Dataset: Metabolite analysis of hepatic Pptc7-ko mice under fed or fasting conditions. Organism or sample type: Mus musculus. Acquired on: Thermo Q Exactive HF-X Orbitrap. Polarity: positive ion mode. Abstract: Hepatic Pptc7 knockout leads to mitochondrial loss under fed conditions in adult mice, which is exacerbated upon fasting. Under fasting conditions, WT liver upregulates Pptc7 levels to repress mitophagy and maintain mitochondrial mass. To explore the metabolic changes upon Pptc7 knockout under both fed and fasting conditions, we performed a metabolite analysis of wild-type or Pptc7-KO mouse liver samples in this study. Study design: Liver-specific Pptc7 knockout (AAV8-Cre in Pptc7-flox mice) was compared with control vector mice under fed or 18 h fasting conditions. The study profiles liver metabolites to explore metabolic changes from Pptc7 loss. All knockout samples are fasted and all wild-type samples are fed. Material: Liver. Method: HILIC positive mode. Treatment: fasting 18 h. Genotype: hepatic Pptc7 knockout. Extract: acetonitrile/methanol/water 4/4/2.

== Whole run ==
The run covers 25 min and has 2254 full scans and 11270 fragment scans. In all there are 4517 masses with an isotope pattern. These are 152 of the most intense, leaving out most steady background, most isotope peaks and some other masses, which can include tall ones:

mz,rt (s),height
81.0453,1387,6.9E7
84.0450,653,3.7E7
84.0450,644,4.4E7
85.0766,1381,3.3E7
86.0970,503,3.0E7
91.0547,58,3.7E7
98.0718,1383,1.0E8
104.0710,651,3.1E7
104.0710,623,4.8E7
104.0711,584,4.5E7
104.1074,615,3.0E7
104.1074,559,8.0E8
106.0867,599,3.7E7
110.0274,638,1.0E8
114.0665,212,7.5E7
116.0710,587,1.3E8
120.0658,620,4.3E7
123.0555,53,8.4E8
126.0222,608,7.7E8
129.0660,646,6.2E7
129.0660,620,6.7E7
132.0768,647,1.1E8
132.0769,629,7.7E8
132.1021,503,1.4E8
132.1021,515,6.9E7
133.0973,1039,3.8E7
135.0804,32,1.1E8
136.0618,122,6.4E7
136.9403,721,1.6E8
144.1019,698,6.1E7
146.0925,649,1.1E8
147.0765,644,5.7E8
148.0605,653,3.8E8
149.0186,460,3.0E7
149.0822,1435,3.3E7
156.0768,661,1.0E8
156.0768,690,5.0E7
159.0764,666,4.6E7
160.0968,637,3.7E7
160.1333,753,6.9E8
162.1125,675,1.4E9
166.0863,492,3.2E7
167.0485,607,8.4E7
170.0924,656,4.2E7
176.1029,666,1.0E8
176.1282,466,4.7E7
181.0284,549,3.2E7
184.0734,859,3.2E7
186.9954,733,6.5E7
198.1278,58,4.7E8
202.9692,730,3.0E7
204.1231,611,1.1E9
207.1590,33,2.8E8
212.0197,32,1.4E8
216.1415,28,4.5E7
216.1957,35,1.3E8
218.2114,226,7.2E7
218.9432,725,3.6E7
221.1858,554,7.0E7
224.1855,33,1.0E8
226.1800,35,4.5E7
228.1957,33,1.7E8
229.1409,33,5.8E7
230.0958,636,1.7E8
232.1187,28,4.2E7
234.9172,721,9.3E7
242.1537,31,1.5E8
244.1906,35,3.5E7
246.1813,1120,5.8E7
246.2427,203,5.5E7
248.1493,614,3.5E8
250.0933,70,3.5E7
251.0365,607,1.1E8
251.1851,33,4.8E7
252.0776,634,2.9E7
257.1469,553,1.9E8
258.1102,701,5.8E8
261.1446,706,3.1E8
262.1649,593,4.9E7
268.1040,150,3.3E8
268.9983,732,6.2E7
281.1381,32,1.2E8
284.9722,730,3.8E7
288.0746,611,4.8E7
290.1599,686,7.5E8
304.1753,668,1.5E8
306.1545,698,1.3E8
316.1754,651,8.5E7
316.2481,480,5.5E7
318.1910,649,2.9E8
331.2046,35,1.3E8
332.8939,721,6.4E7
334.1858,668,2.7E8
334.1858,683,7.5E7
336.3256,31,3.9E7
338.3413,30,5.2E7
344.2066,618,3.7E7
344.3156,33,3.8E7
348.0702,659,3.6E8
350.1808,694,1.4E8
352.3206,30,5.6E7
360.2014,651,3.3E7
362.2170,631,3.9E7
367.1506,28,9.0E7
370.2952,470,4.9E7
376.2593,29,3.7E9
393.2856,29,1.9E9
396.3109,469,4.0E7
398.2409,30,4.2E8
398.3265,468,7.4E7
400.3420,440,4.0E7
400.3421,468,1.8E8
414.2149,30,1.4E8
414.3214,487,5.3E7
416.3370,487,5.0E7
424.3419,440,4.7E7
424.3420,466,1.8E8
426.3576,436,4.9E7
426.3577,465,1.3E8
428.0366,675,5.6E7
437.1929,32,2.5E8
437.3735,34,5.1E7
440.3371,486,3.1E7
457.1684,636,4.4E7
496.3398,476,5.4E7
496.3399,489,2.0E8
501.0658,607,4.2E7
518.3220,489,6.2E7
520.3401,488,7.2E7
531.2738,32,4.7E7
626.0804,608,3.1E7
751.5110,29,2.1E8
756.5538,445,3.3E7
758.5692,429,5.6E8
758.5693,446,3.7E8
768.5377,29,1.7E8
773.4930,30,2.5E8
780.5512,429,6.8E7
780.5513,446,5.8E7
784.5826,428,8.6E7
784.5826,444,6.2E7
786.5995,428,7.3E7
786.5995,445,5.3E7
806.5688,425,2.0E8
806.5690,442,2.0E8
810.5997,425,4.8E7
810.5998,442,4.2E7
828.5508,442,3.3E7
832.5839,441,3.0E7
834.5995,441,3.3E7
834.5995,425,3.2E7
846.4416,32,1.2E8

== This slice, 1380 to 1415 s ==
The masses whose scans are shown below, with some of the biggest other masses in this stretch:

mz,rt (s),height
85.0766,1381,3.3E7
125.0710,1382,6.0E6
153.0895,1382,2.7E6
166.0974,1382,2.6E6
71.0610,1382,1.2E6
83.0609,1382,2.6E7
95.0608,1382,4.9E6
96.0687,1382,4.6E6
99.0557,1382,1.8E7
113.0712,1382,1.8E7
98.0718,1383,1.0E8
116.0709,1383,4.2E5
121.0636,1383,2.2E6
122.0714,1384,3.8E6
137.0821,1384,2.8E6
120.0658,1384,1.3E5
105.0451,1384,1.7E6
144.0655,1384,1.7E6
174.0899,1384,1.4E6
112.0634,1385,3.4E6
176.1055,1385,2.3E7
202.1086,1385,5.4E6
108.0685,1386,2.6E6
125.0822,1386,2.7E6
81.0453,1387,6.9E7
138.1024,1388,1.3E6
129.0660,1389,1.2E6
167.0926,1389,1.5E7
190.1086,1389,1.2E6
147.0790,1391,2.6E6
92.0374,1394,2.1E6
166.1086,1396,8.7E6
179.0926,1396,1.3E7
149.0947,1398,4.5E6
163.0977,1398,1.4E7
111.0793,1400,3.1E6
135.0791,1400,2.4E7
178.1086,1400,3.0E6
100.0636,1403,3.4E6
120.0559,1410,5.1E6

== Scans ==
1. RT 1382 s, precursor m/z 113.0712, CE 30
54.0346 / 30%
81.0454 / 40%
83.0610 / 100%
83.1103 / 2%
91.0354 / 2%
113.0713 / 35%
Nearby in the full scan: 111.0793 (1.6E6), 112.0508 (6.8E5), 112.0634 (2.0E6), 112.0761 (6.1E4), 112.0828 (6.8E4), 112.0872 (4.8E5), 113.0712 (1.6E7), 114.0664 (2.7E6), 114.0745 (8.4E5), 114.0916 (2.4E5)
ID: C5H9N2O+; most likely C5H8N2O as [M+H]+. No structure assigned.
Assigned peaks:
113.0713: precursor
83.0610: C4H7N2+ (CH2O lost)
81.0454: C4H5N2+ (CH4O lost)
54.0346: C3H4N+ (C2H5NO lost)

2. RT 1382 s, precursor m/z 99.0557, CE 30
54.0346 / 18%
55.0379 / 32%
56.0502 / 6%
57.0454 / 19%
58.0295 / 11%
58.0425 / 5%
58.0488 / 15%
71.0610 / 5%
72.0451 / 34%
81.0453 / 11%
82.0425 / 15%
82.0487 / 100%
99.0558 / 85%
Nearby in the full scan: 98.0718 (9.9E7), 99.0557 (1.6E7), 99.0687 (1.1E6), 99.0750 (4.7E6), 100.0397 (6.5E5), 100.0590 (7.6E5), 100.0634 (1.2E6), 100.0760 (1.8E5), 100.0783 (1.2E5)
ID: Precursor loses H2O to 81.0453, HCN to 72.0451, C2H2O to 57.0454, CH3NO to 54.0346. Small ions: 81.0453 C4H5N2+, 72.0451 C3H6NO+, 71.0610 C3H7N2+.

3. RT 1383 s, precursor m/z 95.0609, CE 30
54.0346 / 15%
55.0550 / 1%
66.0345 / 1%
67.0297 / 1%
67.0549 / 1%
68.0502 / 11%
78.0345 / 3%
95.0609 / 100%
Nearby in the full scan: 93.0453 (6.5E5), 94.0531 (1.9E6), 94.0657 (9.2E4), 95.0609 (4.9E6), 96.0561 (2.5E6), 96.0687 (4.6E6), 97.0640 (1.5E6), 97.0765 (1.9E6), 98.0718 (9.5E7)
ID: Precursor loses NH3 to 78.0345, HCN to 68.0502. Small ions: 78.0345 C5H4N+, 67.0549 C5H7+, 67.0297 C3H3N2+.

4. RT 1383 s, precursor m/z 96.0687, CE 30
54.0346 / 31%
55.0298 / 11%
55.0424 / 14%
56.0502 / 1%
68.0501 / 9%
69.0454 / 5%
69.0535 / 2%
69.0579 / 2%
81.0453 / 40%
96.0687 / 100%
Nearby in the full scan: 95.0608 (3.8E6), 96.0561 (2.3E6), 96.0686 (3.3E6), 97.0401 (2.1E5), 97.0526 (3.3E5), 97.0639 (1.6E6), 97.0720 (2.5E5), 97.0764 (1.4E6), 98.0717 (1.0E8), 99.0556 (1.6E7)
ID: Small ions: 81.0453 C4H5N2+, 69.0454 C3H5N2+, 68.0501 C4H6N+.

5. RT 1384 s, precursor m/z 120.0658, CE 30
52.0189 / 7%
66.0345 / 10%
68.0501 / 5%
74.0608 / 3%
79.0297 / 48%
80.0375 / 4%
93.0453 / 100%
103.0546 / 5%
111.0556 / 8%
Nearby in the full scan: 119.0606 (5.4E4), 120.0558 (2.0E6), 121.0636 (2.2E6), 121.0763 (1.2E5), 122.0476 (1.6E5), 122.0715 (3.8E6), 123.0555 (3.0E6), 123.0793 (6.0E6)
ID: No confident match or formula. The spectrum may be mixed.

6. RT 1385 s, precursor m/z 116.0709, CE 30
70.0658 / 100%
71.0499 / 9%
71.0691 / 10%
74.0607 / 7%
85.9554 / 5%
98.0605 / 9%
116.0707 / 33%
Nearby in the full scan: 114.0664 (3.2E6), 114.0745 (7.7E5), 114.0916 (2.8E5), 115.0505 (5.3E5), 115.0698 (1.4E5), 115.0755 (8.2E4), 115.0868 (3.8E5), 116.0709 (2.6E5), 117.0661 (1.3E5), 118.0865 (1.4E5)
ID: Tentatively Proline, O=C(O)C1CCCN1 or a related isomer (C5H9NO2, [M+H]+). Likely class: Carboxylic acids and derivatives.
Chance of each structure for C5H9NO2 [M+H]+:
Proline, O=C(O)C1CCCN1 (45%)
not listed (55%)
Assigned peaks:
116.0707: precursor
98.0605: C5H8NO+ (H2O lost)
74.0607: C3H8NO+ (C2H2O lost)
71.0499: C4H7O+ (CH3NO lost)
70.0658: C4H8N+ (CH2O2 lost)

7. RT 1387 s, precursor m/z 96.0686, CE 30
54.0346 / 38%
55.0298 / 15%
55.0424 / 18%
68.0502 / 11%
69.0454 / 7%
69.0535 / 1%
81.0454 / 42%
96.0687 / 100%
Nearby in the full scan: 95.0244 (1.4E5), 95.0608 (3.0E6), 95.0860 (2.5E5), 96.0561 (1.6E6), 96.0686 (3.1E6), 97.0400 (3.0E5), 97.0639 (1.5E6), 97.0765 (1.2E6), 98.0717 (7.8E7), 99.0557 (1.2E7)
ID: Small ions: 81.0454 C4H5N2+, 69.0454 C3H5N2+.

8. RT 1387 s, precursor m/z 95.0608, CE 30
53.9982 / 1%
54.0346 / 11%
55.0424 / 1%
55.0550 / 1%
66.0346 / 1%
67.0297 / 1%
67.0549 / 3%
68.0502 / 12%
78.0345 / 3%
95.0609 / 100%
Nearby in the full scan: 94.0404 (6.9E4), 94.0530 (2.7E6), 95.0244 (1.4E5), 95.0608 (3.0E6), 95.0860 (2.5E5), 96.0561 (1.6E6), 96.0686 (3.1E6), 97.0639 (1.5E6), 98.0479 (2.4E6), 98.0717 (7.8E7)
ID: Precursor loses NH3 to 78.0345, HCN to 68.0502. Small ions: 78.0345 C5H4N+, 67.0549 C5H7+, 67.0297 C3H3N2+.

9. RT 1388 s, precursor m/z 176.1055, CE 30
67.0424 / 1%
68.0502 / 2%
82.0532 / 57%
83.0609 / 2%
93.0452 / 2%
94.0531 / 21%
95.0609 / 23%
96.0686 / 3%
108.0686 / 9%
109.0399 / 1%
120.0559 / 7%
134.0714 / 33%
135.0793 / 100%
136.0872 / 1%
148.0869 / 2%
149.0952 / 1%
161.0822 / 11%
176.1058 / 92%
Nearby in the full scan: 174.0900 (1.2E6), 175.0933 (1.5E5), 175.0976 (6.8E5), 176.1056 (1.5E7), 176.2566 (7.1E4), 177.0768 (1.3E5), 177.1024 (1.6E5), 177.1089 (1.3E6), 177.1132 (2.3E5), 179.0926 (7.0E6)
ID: Small ions: 161.0822 C8H9N4+, 134.0714 C7H8N3+, 120.0559 C6H6N3+.

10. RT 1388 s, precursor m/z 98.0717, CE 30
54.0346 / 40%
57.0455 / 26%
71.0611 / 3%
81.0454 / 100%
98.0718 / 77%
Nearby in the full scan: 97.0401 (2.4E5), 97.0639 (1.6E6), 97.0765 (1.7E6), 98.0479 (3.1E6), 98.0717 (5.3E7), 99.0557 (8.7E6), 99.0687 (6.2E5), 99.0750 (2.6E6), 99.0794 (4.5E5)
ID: C4H8N3+; most likely C4H7N3 as [M+H]+. No structure assigned.
Assigned peaks:
98.0718: precursor
81.0454: C4H5N2+ (NH3 lost)
57.0455: C2H5N2+ (C2H3N lost)
54.0346: C3H4N+ (CH4N2 lost)

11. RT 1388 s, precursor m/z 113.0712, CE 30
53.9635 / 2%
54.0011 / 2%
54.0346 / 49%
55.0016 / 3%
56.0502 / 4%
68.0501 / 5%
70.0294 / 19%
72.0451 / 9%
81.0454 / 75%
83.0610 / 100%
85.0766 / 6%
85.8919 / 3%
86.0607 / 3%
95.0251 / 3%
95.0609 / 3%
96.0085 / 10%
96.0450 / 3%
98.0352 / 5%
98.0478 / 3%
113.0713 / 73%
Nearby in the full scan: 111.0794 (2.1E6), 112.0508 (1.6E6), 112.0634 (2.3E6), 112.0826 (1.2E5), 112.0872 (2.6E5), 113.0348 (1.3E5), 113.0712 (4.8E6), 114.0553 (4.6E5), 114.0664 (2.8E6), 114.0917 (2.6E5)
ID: C5H9N2O+; most likely C5H8N2O as [M+H]+. No structure assigned.
Chance of each structure for C5H8N2O [M+H]+:
4-(methoxymethyl)-1H-pyrazole, COCc1cn[nH]c1 (7%)
2-methoxy-1,2-dihydropyrazine, COC1C=NC=CN1 (5%)
not listed (88%)
Assigned peaks:
113.0713: precursor
85.0766: C4H9N2+ (CO lost)
83.0610: C4H7N2+ (CH2O lost)
81.0454: C4H5N2+ (CH4O lost)
72.0451: C3H6NO+ (C2H3N lost)
70.0294: C3H4NO+ (C2H5N lost)
68.0501: C4H6N+ (CH3NO lost)
54.0346: C3H4N+ (C2H5NO lost)

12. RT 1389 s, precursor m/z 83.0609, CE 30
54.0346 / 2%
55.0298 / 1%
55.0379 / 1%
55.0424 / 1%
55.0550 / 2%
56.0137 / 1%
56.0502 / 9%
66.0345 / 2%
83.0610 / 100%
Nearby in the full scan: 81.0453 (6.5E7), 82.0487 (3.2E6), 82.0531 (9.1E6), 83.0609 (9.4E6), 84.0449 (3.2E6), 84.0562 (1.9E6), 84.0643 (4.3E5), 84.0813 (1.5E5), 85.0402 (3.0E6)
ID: Appears at about the same time as scan 1, which has this ion among its fragments, so it may be a piece broken off in the ion source. Without that clue: Best ion formula, uncertain: C4H7N2+.
Chance of each structure for C4H6N2 [M+H]+:
Fomepizole, Cc1cn[nH]c1 (31%)
propanimidoyl cyanide, CCC(=N)C#N (7%)
4-methylimidazole, Cc1cnc[nH]1 (6%)
2-Methylimidazole, Cc1ncc[nH]1 (5%)
not listed (51%)
Assigned peaks:
83.0610: precursor
66.0345: C4H4N+ (NH3 lost)
56.0502: C3H6N+ (HCN lost)
55.0298: C2H3N2+ (C2H4 lost)
54.0346: C3H4N+ (CH3N lost)

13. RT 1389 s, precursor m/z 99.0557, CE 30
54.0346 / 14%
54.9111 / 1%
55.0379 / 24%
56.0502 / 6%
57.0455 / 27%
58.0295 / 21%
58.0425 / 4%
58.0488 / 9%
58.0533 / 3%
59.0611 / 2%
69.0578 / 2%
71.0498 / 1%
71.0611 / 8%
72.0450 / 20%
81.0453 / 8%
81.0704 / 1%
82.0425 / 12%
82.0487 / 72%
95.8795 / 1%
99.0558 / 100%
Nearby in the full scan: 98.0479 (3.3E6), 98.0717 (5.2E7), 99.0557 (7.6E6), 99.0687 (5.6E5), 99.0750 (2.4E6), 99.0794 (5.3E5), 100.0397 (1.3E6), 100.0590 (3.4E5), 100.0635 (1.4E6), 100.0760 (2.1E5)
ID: Precursor loses HCN to 72.0450, CO to 71.0611, C2H2O to 57.0455, CH3NO to 54.0346. Small ions: 81.0453 C4H5N2+, 72.0450 C3H6NO+.

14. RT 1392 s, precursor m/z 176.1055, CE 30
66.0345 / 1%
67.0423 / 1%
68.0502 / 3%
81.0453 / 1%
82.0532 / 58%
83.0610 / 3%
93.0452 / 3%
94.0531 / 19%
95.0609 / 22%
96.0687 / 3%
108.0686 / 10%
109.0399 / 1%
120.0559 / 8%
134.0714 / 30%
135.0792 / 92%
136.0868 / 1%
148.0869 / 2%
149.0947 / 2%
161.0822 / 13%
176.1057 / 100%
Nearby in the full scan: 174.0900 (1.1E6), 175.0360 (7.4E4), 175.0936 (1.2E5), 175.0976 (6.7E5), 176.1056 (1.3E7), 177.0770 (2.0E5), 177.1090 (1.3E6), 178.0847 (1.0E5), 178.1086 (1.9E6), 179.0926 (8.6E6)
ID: Small ions: 134.0714 C7H8N3+, 120.0559 C6H6N3+.

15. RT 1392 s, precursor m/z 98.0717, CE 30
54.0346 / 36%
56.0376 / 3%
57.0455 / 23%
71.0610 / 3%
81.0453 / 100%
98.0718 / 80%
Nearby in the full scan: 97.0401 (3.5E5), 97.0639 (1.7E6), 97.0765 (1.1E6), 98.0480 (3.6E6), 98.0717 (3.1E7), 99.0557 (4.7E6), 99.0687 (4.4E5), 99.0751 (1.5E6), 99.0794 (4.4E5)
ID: C4H8N3+; most likely C4H7N3 as [M+H]+. No structure assigned.
Assigned peaks:
98.0718: precursor
81.0453: C4H5N2+ (NH3 lost)
57.0455: C2H5N2+ (C2H3N lost)
54.0346: C3H4N+ (CH4N2 lost)

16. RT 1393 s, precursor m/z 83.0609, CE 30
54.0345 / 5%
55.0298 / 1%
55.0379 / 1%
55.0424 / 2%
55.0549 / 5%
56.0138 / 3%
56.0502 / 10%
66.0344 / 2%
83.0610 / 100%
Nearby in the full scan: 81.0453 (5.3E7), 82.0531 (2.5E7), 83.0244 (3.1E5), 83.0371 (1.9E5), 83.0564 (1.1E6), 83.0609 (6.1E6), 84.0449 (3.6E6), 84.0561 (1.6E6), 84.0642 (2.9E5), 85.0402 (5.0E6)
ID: Comes out with scan 1, which has this ion among its fragments, so it may be a piece broken off in the ion source. Going by this scan only: Best ion formula, uncertain: C4H7N2+.
Chance of each structure for C4H6N2 [M+H]+:
Fomepizole, Cc1cn[nH]c1 (31%)
propanimidoyl cyanide, CCC(=N)C#N (7%)
4-methylimidazole, Cc1cnc[nH]1 (6%)
2-Methylimidazole, Cc1ncc[nH]1 (5%)
not listed (51%)
Assigned peaks:
83.0610: precursor
66.0344: C4H4N+ (NH3 lost)
56.0502: C3H6N+ (HCN lost)
55.0298: C2H3N2+ (C2H4 lost)
54.0345: C3H4N+ (CH3N lost)

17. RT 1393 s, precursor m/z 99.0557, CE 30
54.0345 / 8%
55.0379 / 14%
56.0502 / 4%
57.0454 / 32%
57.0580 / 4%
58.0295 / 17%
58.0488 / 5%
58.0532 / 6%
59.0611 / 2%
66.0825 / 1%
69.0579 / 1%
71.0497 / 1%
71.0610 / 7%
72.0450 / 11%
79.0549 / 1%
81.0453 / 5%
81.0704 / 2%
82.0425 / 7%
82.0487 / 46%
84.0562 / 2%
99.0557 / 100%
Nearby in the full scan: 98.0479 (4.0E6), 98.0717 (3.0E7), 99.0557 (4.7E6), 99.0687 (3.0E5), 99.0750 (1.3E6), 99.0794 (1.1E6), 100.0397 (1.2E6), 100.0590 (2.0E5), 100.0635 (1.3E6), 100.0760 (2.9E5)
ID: Precursor loses HCN to 72.0450, CO to 71.0610, C2H2O to 57.0454, CH3NO to 54.0345. Small ions: 81.0453 C4H5N2+, 72.0450 C3H6NO+, 71.0610 C3H7N2+.

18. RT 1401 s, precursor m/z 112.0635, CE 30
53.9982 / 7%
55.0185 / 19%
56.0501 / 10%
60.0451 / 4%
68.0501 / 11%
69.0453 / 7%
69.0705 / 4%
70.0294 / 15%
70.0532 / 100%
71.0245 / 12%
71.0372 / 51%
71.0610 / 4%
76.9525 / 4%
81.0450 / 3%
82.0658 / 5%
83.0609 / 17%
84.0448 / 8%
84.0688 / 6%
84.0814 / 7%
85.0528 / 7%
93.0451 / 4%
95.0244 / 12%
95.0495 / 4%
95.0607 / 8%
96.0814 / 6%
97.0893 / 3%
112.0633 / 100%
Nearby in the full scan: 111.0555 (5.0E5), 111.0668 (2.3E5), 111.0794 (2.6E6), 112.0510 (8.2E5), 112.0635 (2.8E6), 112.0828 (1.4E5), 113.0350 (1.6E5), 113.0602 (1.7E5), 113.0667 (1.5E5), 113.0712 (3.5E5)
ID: Precursor loses C2H2O to 70.0532. Small ions: 95.0607 C5H7N2+, 84.0448 C4H6NO+, 83.0609 C4H7N2+, 82.0658 C5H8N+, 71.0245 C2H3N2O+, 70.0294 C3H4NO+, 69.0453 C3H5N2+, 68.0501 C4H6N+, 56.0501 C3H6N+.

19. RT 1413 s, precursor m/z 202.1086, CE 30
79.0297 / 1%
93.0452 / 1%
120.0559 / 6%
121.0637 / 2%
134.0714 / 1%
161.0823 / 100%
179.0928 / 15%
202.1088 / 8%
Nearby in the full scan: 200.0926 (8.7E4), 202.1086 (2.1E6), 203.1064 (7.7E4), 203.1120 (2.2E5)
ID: Composition C10H12N5+; not identified further.
Assigned peaks:
202.1088: precursor
161.0823: C8H9N4+ (C2H3N lost)
120.0559: C6H6N3+ (C4H6N2 lost)

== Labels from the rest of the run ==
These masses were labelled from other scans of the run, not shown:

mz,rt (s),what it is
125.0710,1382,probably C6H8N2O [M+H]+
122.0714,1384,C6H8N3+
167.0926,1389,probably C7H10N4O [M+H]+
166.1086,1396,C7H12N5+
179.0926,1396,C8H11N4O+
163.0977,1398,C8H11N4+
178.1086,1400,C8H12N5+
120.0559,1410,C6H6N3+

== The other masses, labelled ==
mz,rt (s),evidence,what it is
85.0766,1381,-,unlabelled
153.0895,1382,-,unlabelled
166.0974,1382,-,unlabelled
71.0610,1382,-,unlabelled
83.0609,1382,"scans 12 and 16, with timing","C4H7N2+, probably an in-source fragment of the molecule that gives 113.0712 (C5H8N2O)"
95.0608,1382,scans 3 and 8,unlabelled
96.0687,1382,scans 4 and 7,unlabelled
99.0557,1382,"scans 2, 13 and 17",unlabelled
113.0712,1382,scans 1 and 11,probably C5H8N2O [M+H]+
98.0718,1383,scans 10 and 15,probably C4H7N3 [M+H]+
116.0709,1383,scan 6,"tentatively Proline or an isomer, C5H9NO2 [M+H]+"
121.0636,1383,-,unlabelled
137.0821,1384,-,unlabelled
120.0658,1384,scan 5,unlabelled
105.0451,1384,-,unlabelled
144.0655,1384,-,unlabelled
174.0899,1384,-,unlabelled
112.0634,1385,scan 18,unlabelled
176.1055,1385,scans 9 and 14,unlabelled
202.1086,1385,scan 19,C10H12N5+
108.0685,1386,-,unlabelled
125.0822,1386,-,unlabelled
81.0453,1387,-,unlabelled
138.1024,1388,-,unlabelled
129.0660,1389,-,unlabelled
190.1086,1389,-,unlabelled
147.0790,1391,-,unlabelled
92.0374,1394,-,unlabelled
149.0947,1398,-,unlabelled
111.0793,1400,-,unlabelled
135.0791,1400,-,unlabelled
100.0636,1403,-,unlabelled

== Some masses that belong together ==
- At 1382 s, 2 masses probably come from one molecule, C5H8N2O: 113.0712 [M+H]+ and 83.0609 fragment.